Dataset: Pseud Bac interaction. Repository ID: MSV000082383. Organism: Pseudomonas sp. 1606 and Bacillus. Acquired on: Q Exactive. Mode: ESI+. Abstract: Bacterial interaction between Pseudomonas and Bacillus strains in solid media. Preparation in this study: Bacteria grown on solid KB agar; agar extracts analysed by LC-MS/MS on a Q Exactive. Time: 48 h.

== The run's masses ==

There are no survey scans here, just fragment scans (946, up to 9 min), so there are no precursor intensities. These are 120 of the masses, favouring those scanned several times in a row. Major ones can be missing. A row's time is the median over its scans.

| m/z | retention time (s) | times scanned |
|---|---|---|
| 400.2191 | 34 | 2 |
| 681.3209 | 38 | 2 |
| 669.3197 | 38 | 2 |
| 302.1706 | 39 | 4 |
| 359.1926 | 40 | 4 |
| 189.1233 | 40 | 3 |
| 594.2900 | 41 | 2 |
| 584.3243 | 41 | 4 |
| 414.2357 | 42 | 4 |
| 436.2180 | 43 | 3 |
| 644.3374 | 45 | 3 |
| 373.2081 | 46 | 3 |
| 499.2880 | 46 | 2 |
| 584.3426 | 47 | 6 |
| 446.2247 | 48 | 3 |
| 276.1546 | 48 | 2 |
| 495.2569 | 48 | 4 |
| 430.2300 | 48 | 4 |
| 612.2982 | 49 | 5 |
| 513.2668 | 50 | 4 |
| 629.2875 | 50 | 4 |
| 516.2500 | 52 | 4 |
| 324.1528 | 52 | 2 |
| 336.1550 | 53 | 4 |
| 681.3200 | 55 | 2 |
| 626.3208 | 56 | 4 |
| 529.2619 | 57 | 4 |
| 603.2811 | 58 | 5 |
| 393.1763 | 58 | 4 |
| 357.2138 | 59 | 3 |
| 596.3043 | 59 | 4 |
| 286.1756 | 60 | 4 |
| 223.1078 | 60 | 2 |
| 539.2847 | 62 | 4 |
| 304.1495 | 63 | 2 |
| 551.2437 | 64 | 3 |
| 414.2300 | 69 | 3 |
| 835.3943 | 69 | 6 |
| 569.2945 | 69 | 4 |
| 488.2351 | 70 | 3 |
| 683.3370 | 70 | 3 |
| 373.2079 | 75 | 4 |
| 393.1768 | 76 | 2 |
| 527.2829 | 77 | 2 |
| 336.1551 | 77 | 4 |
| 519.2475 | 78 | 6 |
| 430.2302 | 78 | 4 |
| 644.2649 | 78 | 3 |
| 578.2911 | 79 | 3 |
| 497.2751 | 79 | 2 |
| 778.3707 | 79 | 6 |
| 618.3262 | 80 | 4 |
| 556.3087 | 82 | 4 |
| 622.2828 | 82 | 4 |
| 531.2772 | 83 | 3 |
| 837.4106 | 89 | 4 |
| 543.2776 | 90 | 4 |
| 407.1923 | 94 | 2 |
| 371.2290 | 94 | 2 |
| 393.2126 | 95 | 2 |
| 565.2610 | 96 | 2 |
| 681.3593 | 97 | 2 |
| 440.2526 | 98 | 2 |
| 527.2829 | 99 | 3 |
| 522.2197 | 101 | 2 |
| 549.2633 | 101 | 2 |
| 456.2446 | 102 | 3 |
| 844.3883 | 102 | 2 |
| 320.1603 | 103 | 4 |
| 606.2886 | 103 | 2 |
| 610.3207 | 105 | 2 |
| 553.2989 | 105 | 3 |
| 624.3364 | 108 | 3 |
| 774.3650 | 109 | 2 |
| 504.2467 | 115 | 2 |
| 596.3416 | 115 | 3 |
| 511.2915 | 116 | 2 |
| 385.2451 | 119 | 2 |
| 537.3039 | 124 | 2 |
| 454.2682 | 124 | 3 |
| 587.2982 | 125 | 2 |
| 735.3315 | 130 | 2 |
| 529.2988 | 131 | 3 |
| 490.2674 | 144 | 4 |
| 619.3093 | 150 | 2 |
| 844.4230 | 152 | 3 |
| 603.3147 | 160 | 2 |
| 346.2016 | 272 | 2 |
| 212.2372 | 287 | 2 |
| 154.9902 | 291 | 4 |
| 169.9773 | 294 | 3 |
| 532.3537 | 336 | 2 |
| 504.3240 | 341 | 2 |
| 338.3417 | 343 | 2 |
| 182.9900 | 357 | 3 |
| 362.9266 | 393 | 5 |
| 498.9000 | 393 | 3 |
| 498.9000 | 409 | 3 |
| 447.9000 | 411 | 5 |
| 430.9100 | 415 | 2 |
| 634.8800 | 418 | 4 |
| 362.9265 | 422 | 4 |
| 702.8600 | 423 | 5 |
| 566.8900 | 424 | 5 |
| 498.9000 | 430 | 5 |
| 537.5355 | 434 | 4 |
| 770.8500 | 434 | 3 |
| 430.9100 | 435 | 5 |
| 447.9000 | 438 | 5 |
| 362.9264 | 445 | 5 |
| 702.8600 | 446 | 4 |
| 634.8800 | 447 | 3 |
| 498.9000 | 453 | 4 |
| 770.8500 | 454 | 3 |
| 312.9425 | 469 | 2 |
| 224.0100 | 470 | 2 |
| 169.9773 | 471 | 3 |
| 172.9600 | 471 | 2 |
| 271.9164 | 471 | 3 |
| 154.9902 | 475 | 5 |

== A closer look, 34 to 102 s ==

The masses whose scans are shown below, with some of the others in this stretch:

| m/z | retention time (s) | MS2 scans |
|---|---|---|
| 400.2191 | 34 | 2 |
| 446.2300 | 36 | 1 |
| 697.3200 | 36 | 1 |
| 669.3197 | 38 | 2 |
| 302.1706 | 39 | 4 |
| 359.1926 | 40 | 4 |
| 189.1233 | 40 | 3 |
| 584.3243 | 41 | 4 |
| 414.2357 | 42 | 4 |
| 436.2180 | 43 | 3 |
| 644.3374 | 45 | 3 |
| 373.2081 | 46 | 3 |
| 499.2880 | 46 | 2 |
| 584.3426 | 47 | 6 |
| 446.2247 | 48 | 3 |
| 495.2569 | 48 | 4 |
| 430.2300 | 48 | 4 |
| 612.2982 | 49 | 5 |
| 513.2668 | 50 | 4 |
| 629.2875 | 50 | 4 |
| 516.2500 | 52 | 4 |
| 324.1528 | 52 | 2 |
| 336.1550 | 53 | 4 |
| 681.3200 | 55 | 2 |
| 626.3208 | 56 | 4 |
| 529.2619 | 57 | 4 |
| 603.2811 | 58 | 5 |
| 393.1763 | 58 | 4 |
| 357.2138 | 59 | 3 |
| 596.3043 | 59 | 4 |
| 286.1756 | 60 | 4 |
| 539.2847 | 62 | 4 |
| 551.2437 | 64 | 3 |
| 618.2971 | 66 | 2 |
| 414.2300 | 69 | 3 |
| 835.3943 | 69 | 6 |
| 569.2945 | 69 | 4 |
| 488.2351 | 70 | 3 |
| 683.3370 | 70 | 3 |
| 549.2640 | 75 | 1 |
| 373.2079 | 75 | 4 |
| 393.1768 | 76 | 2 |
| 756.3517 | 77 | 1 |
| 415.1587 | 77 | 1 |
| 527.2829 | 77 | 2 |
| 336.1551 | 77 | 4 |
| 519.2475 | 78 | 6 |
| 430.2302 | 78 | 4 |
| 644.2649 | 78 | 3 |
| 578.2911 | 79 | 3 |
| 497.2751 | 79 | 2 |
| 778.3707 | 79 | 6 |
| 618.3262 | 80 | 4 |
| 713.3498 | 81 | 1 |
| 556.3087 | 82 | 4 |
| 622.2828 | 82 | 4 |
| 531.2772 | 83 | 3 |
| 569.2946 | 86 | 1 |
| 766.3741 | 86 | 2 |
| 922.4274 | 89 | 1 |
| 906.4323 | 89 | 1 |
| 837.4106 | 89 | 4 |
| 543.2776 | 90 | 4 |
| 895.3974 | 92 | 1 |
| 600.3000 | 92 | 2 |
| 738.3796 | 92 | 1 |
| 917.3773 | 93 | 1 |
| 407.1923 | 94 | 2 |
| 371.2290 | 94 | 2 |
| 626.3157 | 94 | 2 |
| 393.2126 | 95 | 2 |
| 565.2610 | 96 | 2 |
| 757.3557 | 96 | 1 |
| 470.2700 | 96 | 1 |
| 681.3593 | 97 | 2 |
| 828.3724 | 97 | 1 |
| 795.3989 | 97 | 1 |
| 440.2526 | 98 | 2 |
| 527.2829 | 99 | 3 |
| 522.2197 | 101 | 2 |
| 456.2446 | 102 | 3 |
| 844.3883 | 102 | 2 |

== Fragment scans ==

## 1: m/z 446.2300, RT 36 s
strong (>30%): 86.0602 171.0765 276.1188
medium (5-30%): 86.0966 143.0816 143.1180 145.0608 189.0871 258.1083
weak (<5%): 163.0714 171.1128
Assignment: Fragments with one fitting formula: 171.0765 C7H11N2O3+, 145.0608 C5H9N2O3+, 143.1180 C7H15N2O+, 143.0816 C6H11N2O2+, 86.0966 C5H12N+, 86.0602 C4H8NO+. No confident formula. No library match.

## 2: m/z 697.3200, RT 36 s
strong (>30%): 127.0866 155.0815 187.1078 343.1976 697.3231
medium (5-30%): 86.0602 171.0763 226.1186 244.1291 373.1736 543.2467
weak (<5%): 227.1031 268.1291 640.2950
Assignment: Fragments with one fitting formula: 171.0763 C7H11N2O3+, 155.0815 C7H11N2O2+, 127.0866 C6H11N2O+, 86.0602 C4H8NO+. No confident formula. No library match.

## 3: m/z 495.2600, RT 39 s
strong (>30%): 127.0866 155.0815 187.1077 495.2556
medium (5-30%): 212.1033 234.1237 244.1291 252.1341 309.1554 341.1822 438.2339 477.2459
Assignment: Fragments with one fitting formula: 155.0815 C7H11N2O2+, 127.0866 C6H11N2O+. Candidate ion formulas, none certain: C27H35N4O5+, score 0.43. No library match.

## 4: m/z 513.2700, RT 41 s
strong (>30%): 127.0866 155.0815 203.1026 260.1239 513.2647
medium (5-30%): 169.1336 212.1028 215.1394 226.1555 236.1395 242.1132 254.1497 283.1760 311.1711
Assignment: Likely CC(C)C(NC(=O)C1CCCN1C(=O)CN)C(=O)NCC(=O)N1CCCC1C(=O)NC(CO)C(=O)O or a close isomer (C22H36N6O8, [M+H]+). Class: Polypeptides.
Assigned peaks: 513.2647 precursor; 260.1239 C10H18N3O5+; 254.1497 C12H20N3O3+; 242.1132 C10H16N3O4+; 236.1395 C12H18N3O2+; 226.1555 C11H20N3O2+; 215.1394 C10H19N2O3+; 212.1028 C9H14N3O3+; 203.1026 C8H15N2O4+; 169.1336 C9H17N2O+; 155.0815 C7H11N2O2+; 127.0866 C6H11N2O+

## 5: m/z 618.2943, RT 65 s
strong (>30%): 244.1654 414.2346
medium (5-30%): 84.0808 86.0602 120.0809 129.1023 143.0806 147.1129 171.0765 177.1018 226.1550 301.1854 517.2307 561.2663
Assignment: Fragments with one fitting formula: 171.0765 C7H11N2O3+, 147.1129 C6H15N2O2+, 129.1023 C6H13N2O+, 120.0809 C8H10N+, 86.0602 C4H8NO+, 84.0808 C5H10N+. Possible markers: 120.0809 (phenylalanine immonium), 84.0808 (lysine or pipecolate immonium). No confident formula. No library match.

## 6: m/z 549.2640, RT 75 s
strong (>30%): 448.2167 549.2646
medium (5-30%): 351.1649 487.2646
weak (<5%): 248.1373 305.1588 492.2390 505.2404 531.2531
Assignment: C23H38N6NaO8+; most likely C23H38N6O8 as [M+Na]+. No structure assigned. Class: Polypeptides. Another ion of the same compound would help confirm this.
Assigned peaks: 549.2646 precursor; 531.2531 C23H36N6NaO7+ (H2O lost); 487.2646 C22H36N6NaO5+ (CH2O3 lost); 448.2167 C19H31N5NaO6+ (C4H7NO2 lost); 351.1649 C14H24N4NaO5+ (C9H14N2O3 lost); 248.1373 C11H19N3NaO2+

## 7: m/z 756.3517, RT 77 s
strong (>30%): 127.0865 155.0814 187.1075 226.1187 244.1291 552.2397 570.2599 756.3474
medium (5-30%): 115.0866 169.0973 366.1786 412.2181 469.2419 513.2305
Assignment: Ion formula probably C31H50N9O13+.
Assigned peaks: 756.3474 precursor; 244.1291 C10H18N3O4+; 226.1187 C10H16N3O3+; 187.1075 C8H15N2O3+; 169.0973 C8H13N2O2+; 155.0814 C7H11N2O2+; 127.0865 C6H11N2O+; 115.0866 C5H11N2O+

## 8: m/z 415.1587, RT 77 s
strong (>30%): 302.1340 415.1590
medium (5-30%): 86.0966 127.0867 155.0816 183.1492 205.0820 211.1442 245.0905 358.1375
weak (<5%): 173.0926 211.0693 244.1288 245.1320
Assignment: C18H24N4NaO6+; most likely C18H24N4O6 as [M+Na]+. No structure assigned. Class: Carboxylic acids and derivatives. Another ion of the same compound would help confirm this.
Assigned peaks: 415.1590 precursor; 358.1375 C16H21N3NaO5+ (C2H3NO lost); 302.1340 C12H20N3O6+ (C6H4NNa lost); 245.0905 C11H14N2NaO3+ (C7H10N2O3 lost); 244.1288 C10H18N3O4+ (C8H6NNaO2 lost); 211.1442 C11H19N2O2+; 211.0693 C7H12N2NaO4+; 205.0820 C7H13N2O5+; 183.1492 C10H19N2O+; 173.0926 C7H13N2O3+; 155.0816 C7H11N2O2+; 127.0867 C6H11N2O+; 86.0966 C5H12N+

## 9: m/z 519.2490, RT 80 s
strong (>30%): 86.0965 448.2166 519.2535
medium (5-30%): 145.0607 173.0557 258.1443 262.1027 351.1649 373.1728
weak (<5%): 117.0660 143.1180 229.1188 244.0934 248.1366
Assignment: Fragments with one fitting formula: 173.0557 C6H9N2O4+, 145.0607 C5H9N2O3+, 143.1180 C7H15N2O+, 117.0660 C4H9N2O2+, 86.0965 C5H12N+. Possible markers: 86.0965 (leucine or isoleucine immonium). No confident formula. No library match.

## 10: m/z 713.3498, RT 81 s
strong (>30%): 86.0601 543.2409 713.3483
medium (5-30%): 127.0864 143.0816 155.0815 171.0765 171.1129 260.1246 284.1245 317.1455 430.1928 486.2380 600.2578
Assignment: Fragments with one fitting formula: 171.1129 C8H15N2O2+, 171.0765 C7H11N2O3+, 155.0815 C7H11N2O2+, 143.0816 C6H11N2O2+, 127.0864 C6H11N2O+, 86.0601 C4H8NO+. Candidate ion formulas, none certain: C34H53N2O14+, score 0.09. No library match.

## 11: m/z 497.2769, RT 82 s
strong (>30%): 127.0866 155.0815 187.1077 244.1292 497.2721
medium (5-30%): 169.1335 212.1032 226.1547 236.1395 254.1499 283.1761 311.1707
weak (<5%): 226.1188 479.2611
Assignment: Fragments with one fitting formula: 169.1335 C9H17N2O+, 155.0815 C7H11N2O2+, 127.0866 C6H11N2O+. No confident formula. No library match.

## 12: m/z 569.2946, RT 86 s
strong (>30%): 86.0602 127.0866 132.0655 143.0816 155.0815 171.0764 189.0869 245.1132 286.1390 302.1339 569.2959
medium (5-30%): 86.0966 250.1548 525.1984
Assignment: Ion formula probably C25H41N6O9+.
Candidates for C25H40N6O9 [M+H]+, with the chance of each: CC(C)CC(NC(=O)C1CCCN1C(=O)CN)C(=O)NCC(=O)N1CC(O)CC1C(=O)N1CC(O)CC1C(=O)O (in silico): 0.14; none of these: 0.86
Assigned peaks: 569.2959 precursor; 302.1339 C12H20N3O6+; 286.1390 C12H20N3O5+; 250.1548 C13H20N3O2+; 245.1132 C10H17N2O5+; 189.0869 C7H13N2O4+; 171.0764 C7H11N2O3+; 155.0815 C7H11N2O2+; 143.0816 C6H11N2O2+; 132.0655 C5H10NO3+; 127.0866 C6H11N2O+; 86.0966 C5H12N+; 86.0602 C4H8NO+

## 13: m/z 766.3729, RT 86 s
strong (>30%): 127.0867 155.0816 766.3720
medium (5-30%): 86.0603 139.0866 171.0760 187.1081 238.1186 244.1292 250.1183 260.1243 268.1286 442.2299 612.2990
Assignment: C33H52N9O12+; most likely C33H51N9O12 as [M+H]+. No structure assigned. Class: Polypeptides.
Assigned peaks: 766.3720 precursor; 612.2990 C26H42N7O10+ (C7H10N2O2 lost); 268.1286 C12H18N3O4+; 260.1243 C10H18N3O5+; 250.1183 C12H16N3O3+; 244.1292 C10H18N3O4+; 238.1186 C11H16N3O3+; 187.1081 C8H15N2O3+; 171.0760 C7H11N2O3+; 155.0816 C7H11N2O2+; 139.0866 C7H11N2O+; 127.0867 C6H11N2O+; 86.0603 C4H8NO+

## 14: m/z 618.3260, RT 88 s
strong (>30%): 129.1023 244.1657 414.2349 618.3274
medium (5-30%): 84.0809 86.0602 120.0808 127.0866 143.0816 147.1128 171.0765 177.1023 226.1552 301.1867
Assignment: Likely NCCCCC(NC(=O)C1CCCN1C(=O)CNC(=O)C1CC(O)CN1C(=O)C(Cc1ccccc1)NC(=O)CN)C(=O)O or a close isomer (C29H43N7O8, [M+H]+). Class: Carboxylic acids and derivatives.
Assigned peaks: 618.3274 precursor; 414.2349 C18H32N5O6+; 301.1867 C13H25N4O4+; 244.1657 C11H22N3O3+; 226.1552 C11H20N3O2+; 177.1023 C10H13N2O+; 171.0765 C7H11N2O3+; 147.1128 C6H15N2O2+; 143.0816 C6H11N2O2+; 129.1023 C6H13N2O+; 127.0866 C6H11N2O+; 120.0808 C8H10N+; 86.0602 C4H8NO+; 84.0809 C5H10N+

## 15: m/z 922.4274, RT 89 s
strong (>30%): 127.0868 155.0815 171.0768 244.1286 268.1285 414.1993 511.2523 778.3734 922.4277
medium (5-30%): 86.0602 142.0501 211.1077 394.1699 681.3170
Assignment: C39H60N11O15+; most likely C39H59N11O15 as [M+H]+. No structure assigned.
Candidates for C39H59N11O15 [M+H]+, with the chance of each: CC(NC(=O)C1CCCN1C(=O)CNC(=O)C1CC(O)CN1C(=O)C1CCCN1C(=O)CNC(=O)C1CC(O)CN1C(=O)C1CCCN1C(=O)CNC(=O)C(N)CO)C(=O)NCC(=O)O (in silico): 0.10; none of these: 0.90
Assigned peaks: 922.4277 precursor; 268.1285 C12H18N3O4+; 244.1286 C10H18N3O4+; 211.1077 C10H15N2O3+; 171.0768 C7H11N2O3+; 155.0815 C7H11N2O2+; 142.0501 C6H8NO3+; 127.0868 C6H11N2O+; 86.0602 C4H8NO+

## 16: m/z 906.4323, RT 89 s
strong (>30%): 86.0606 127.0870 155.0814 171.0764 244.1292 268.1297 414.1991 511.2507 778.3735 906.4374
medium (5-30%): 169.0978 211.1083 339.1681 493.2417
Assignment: Ion formula probably C39H60N11O14+.
Assigned peaks: 906.4374 precursor; 339.1681 C16H19N8O+; 244.1292 C10H18N3O4+; 211.1083 C10H15N2O3+; 171.0764 C7H11N2O3+; 169.0978 C8H13N2O2+; 155.0814 C7H11N2O2+; 127.0870 C6H11N2O+; 86.0606 C4H8NO+

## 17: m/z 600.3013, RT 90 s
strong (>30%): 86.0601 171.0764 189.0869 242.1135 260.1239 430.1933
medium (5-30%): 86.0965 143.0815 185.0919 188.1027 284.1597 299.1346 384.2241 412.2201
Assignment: C25H42N7O10+; most likely C25H41N7O10 as [M+H]+. No structure assigned.
Assigned peaks: 430.1933 C17H28N5O8+ (C8H14N2O2 lost); 412.2201 C18H30N5O6+ (C7H12N2O4 lost); 260.1239 C10H18N3O5+; 242.1135 C10H16N3O4+; 189.0869 C7H13N2O4+; 188.1027 C7H14N3O3+; 185.0919 C8H13N2O3+; 171.0764 C7H11N2O3+; 143.0815 C6H11N2O2+; 86.0965 C5H12N+; 86.0601 C4H8NO+

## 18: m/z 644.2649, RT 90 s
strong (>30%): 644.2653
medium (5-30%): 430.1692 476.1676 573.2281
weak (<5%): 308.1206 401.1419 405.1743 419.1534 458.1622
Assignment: C27H39N7NaO10+; most likely C27H39N7O10 as [M+Na]+. No structure assigned. Class: Polypeptides. Another ion of the same compound would help confirm this.
Assigned peaks: 644.2653 precursor; 573.2281 C24H34N6NaO9+ (C3H5NO lost)

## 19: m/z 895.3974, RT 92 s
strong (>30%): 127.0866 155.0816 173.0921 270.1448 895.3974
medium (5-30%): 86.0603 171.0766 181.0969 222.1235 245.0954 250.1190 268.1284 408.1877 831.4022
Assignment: [M+H]+ of C38H58N10O13S; a weak lead is CSCCC(NC(=O)C1CCCN1C(=O)CNC(=O)C1CC(O)CN1C(=O)C1CCCN1C(=O)CNC(=O)C1CC(O)CN1C(=O)C1CCCN1C(=O)CN)C(=O)NCC(=O)O or something close to it.
Assigned peaks: 895.3974 precursor; 181.0969 C9H13N2O2+; 173.0921 C7H13N2O3+; 171.0766 C7H11N2O3+; 155.0816 C7H11N2O2+; 127.0866 C6H11N2O+; 86.0603 C4H8NO+

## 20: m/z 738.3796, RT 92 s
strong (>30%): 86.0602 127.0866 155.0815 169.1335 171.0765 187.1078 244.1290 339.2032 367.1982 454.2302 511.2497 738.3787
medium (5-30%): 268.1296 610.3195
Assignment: C32H52N9O11+; most likely C32H51N9O11 as [M+H]+. No structure assigned.
Assigned peaks: 738.3787 precursor; 610.3195 C27H44N7O9+ (C5H8N2O2 lost); 244.1290 C10H18N3O4+; 187.1078 C8H15N2O3+; 171.0765 C7H11N2O3+; 169.1335 C9H17N2O+; 155.0815 C7H11N2O2+; 127.0866 C6H11N2O+; 86.0602 C4H8NO+

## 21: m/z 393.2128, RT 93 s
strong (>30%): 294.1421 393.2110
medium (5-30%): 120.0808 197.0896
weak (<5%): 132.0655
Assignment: C17H30N4NaO5+; most likely C17H30N4O5 as [M+Na]+. No structure assigned.
Candidates for C17H30N4O5 [M+Na]+, with the chance of each: CC(C)C(N)C(=O)NCC(=O)N1CCCC1C(=O)NC(C(=O)O)C(C)C (in silico): 0.17; none of these: 0.83
Assigned peaks: 393.2110 precursor; 294.1421 C12H21N3NaO4+ (C5H9NO lost); 197.0896 C7H14N2NaO3+ (C10H16N2O2 lost); 132.0655 C5H10NO3+; 120.0808 C8H10N+

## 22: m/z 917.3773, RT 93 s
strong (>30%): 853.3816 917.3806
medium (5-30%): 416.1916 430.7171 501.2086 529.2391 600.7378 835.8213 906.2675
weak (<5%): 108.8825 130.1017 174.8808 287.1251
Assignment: Elutes with scan 19, and together they fit one molecule, C38H58N10O13S, as [M+H]+ there and [M+Na]+ here. That would make the ion C38H58N10NaO13S+.
Assigned peaks: 917.3806 precursor; 853.3816 C37H54N10NaO12+ (CH4OS lost)

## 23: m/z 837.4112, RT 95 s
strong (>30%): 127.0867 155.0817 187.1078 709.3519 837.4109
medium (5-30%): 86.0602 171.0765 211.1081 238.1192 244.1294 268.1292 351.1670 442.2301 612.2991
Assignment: C36H57N10O13+; most likely C36H56N10O13 as [M+H]+. No structure assigned.
Assigned peaks: 837.4109 precursor; 612.2991 C26H42N7O10+; 268.1292 C12H18N3O4+; 244.1294 C10H18N3O4+; 238.1192 C11H16N3O3+; 211.1081 C10H15N2O3+; 187.1078 C8H15N2O3+; 171.0765 C7H11N2O3+; 155.0817 C7H11N2O2+; 127.0867 C6H11N2O+; 86.0602 C4H8NO+

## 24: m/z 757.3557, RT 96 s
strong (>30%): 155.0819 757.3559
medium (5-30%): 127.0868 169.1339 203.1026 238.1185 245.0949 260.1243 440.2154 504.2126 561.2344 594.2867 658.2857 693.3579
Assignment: Fragments with one fitting formula: 169.1339 C9H17N2O+, 155.0819 C7H11N2O2+, 127.0868 C6H11N2O+. No confident formula. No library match.

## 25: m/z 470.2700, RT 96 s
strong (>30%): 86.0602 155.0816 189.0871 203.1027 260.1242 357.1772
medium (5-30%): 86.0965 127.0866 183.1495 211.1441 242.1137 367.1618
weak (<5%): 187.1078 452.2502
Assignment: Fragments with one fitting formula: 155.0816 C7H11N2O2+, 127.0866 C6H11N2O+, 86.0965 C5H12N+, 86.0602 C4H8NO+. Possible markers: 86.0965 (leucine or isoleucine immonium). No confident formula. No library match.

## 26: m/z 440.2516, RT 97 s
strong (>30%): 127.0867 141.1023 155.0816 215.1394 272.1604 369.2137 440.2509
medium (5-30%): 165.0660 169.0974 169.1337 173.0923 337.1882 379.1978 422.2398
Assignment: Ion formula probably C20H34N5O6+. Another ion of the same compound would help confirm this.
Assigned peaks: 440.2509 precursor; 422.2398 C20H32N5O5+ (H2O lost); 379.1978 C18H27N4O5+ (C2H7NO lost); 369.2137 C17H29N4O5+ (C3H5NO lost); 337.1882 C16H25N4O4+ (C4H9NO2 lost); 272.1604 C12H22N3O4+ (C8H12N2O2 lost); 215.1394 C10H19N2O3+; 173.0923 C7H13N2O3+; 169.1337 C9H17N2O+; 169.0974 C8H13N2O2+; 165.0660 C8H9N2O2+; 155.0816 C7H11N2O2+; 141.1023 C7H13N2O+; 127.0867 C6H11N2O+

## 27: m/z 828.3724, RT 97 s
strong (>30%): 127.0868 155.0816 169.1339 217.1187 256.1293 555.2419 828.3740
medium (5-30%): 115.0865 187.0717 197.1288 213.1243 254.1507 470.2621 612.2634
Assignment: Ion formula probably C34H54N9O15+.
Assigned peaks: 828.3740 precursor; 256.1293 C11H18N3O4+; 254.1507 C12H20N3O3+; 217.1187 C9H17N2O4+; 213.1243 C10H17N2O3+; 197.1288 C10H17N2O2+; 187.0717 C7H11N2O4+; 169.1339 C9H17N2O+; 155.0816 C7H11N2O2+; 127.0868 C6H11N2O+; 115.0865 C5H11N2O+

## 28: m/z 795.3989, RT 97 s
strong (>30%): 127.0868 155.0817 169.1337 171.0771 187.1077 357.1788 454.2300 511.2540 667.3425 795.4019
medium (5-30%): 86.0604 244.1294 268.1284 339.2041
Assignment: Ion formula probably C34H55N10O12+.
Assigned peaks: 795.4019 precursor; 357.1788 C16H21N8O2+; 268.1284 C12H18N3O4+; 244.1294 C10H18N3O4+; 187.1077 C8H15N2O3+; 171.0771 C7H11N2O3+; 169.1337 C9H17N2O+; 155.0817 C7H11N2O2+; 127.0868 C6H11N2O+; 86.0604 C4H8NO+

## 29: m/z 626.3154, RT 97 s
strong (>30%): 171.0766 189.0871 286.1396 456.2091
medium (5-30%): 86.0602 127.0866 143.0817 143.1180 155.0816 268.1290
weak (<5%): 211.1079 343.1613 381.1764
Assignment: Ion formula probably C27H44N7O10+.
Assigned peaks: 456.2091 C19H30N5O8+ (C8H14N2O2 lost); 286.1396 C12H20N3O5+; 268.1290 C12H18N3O4+; 189.0871 C7H13N2O4+; 171.0766 C7H11N2O3+; 155.0816 C7H11N2O2+; 143.1180 C7H15N2O+; 143.0817 C6H11N2O2+; 127.0866 C6H11N2O+; 86.0602 C4H8NO+

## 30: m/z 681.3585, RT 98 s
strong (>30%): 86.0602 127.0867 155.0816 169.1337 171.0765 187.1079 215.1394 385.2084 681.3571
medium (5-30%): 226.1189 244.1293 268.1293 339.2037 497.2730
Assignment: Ion formula probably C30H49N8O10+.
Assigned peaks: 681.3571 precursor; 268.1293 C12H18N3O4+; 244.1293 C10H18N3O4+; 226.1189 C10H16N3O3+; 215.1394 C10H19N2O3+; 187.1079 C8H15N2O3+; 171.0765 C7H11N2O3+; 169.1337 C9H17N2O+; 155.0816 C7H11N2O2+; 127.0867 C6H11N2O+; 86.0602 C4H8NO+

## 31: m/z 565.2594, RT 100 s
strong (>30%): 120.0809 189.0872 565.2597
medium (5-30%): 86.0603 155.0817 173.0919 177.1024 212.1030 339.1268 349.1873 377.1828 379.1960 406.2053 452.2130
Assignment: C23H38N6NaO9+; most likely C23H38N6O9 as [M+Na]+. No structure assigned. Another ion of the same compound would help confirm this.
Assigned peaks: 565.2597 precursor; 212.1030 C9H14N3O3+; 189.0872 C7H13N2O4+; 177.1024 C10H13N2O+; 173.0919 C7H13N2O3+; 155.0817 C7H11N2O2+; 120.0809 C8H10N+; 86.0603 C4H8NO+

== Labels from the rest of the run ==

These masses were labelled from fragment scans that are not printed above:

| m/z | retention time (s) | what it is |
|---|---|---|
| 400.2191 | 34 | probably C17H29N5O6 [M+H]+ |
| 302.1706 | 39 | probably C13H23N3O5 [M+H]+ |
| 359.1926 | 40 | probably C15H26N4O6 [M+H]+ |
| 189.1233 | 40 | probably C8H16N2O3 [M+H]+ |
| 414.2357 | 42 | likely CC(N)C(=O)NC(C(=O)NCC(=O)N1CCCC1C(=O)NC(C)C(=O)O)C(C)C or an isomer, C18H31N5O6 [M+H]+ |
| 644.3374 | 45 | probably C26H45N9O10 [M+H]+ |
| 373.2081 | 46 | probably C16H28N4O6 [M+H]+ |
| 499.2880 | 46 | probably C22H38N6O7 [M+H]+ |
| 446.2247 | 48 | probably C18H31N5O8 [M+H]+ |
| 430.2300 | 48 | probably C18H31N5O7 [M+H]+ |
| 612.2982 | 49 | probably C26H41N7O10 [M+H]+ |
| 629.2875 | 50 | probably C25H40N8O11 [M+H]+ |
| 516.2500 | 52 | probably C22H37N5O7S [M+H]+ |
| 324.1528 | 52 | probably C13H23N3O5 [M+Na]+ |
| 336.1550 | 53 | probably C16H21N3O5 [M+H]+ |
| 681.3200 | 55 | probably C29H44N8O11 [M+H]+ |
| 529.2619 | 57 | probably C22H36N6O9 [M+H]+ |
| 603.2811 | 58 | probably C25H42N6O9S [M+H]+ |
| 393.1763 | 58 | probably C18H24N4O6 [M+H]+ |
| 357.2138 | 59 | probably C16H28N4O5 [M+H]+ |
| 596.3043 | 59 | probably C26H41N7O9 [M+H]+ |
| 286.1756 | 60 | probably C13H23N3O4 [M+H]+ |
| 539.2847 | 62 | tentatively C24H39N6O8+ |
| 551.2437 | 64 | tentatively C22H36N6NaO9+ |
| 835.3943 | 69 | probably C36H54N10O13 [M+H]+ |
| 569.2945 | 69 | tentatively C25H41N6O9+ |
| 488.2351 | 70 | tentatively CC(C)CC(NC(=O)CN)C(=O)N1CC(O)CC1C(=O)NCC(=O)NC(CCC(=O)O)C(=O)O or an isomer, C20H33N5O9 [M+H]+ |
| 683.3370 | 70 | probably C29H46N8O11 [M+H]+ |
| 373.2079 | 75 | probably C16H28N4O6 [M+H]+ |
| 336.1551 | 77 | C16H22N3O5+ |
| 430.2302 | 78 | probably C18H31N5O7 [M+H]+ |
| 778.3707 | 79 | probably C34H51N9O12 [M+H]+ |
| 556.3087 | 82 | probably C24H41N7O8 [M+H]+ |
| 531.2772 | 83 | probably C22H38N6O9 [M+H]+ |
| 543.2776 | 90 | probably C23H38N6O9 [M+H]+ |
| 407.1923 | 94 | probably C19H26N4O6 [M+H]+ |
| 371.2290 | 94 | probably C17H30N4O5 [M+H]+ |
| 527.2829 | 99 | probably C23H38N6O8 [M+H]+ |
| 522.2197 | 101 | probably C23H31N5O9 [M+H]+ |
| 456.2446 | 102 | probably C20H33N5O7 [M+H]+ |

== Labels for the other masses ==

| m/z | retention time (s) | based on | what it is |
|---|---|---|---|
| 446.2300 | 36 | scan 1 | not assigned |
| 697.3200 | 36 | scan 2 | not assigned |
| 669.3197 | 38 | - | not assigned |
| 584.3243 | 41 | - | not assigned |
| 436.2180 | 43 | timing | probably [M+Na]+ of the molecule that gives 414.2357 (C18H31N5O6) |
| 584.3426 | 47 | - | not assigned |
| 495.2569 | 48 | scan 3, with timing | probably [M+H-H2O]+ of the molecule that gives 513.2668 (C22H36N6O8) |
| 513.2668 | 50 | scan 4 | likely CC(C)C(NC(=O)C1CCCN1C(=O)CN)C(=O)NCC(=O)N1CCCC1C(=O)NC(CO)C(=O)O or an isomer, C22H36N6O8 [M+H]+ |
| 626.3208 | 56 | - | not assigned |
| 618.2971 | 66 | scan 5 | not assigned |
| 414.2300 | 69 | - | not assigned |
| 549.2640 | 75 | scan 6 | probably C23H38N6O8 [M+Na]+ |
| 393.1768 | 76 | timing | probably [M+H]+ of the molecule that gives 415.1587 (C18H24N4O6) |
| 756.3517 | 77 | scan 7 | tentatively C31H50N9O13+ |
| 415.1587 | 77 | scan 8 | probably C18H24N4O6 [M+Na]+ |
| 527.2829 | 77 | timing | probably [M+H]+ of the molecule that gives 549.2640 (C23H38N6O8) |
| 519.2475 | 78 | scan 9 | not assigned |
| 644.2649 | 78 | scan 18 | probably C27H39N7O10 [M+Na]+ |
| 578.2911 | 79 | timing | probably [M+Na]+ of the molecule that gives 556.3087 (C24H41N7O8) |
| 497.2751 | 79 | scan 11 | not assigned |
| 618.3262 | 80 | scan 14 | likely NCCCCC(NC(=O)C1CCCN1C(=O)CNC(=O)C1CC(O)CN1C(=O)C(Cc1ccccc1)NC(=O)CN)C(=O)O or an isomer, C29H43N7O8 [M+H]+ |
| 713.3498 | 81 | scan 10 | not assigned |
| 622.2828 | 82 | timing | probably [M+H]+ of the molecule that gives 644.2649 (C27H39N7O10) |
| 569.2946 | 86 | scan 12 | tentatively C25H41N6O9+ |
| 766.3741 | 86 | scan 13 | probably C33H51N9O12 [M+H]+ |
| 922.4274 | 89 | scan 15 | probably C39H59N11O15 [M+H]+ |
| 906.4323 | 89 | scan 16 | tentatively C39H60N11O14+ |
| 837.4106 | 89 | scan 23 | probably C36H56N10O13 [M+H]+ |
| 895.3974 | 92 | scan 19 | tentatively CSCCC(NC(=O)C1CCCN1C(=O)CNC(=O)C1CC(O)CN1C(=O)C1CCCN1C(=O)CNC(=O)C1CC(O)CN1C(=O)C1CCCN1C(=O)CN)C(=O)NCC(=O)O or an isomer, C38H58N10O13S [M+H]+ |
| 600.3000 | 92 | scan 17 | probably C25H41N7O10 [M+H]+ |
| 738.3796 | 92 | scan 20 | probably C32H51N9O11 [M+H]+ |
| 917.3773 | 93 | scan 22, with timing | probably [M+Na]+ of the molecule that gives 895.3974 (C38H58N10O13S) |
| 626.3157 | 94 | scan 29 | tentatively C27H44N7O10+ |
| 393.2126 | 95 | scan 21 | probably C17H30N4O5 [M+Na]+ |
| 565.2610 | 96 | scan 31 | probably C23H38N6O9 [M+Na]+ |
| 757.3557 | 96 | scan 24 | not assigned |
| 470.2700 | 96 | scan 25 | not assigned |
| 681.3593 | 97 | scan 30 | tentatively C30H49N8O10+ |
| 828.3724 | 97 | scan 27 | tentatively C34H54N9O15+ |
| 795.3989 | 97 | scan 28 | tentatively C34H55N10O12+ |
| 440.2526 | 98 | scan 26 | tentatively C20H34N5O6+ |
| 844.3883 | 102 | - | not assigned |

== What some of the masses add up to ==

- At 42 s, 2 masses probably come from one molecule, likely CC(N)C(=O)NC(C(=O)NCC(=O)N1CCCC1C(=O)NC(C)C(=O)O)C(C)C or an isomer (C18H31N5O6): 414.2357 [M+H]+ and 436.2180 [M+Na]+.
- At 50 s, 2 masses probably come from one molecule, likely CC(C)C(NC(=O)C1CCCN1C(=O)CN)C(=O)NCC(=O)N1CCCC1C(=O)NC(CO)C(=O)O or an isomer (C22H36N6O8): 513.2668 [M+H]+ and 495.2569 [M+H-H2O]+.
- At 75 s, 2 masses probably come from one molecule, C23H38N6O8: 549.2640 [M+Na]+ and 527.2829 [M+H]+.
- At 77 s, 2 masses probably come from one molecule, C18H24N4O6: 415.1587 [M+Na]+ and 393.1768 [M+H]+.
- At 78 s, 2 masses probably come from one molecule, C27H39N7O10: 644.2649 [M+Na]+ and 622.2828 [M+H]+.
- At 82 s, 2 masses probably come from one molecule, C24H41N7O8: 556.3087 [M+H]+ and 578.2911 [M+Na]+.
- At 92 s, 2 masses probably come from one molecule, tentatively CSCCC(NC(=O)C1CCCN1C(=O)CNC(=O)C1CC(O)CN1C(=O)C1CCCN1C(=O)CNC(=O)C1CC(O)CN1C(=O)C1CCCN1C(=O)CN)C(=O)NCC(=O)O or an isomer (C38H58N10O13S): 895.3974 [M+H]+ and 917.3773 [M+Na]+.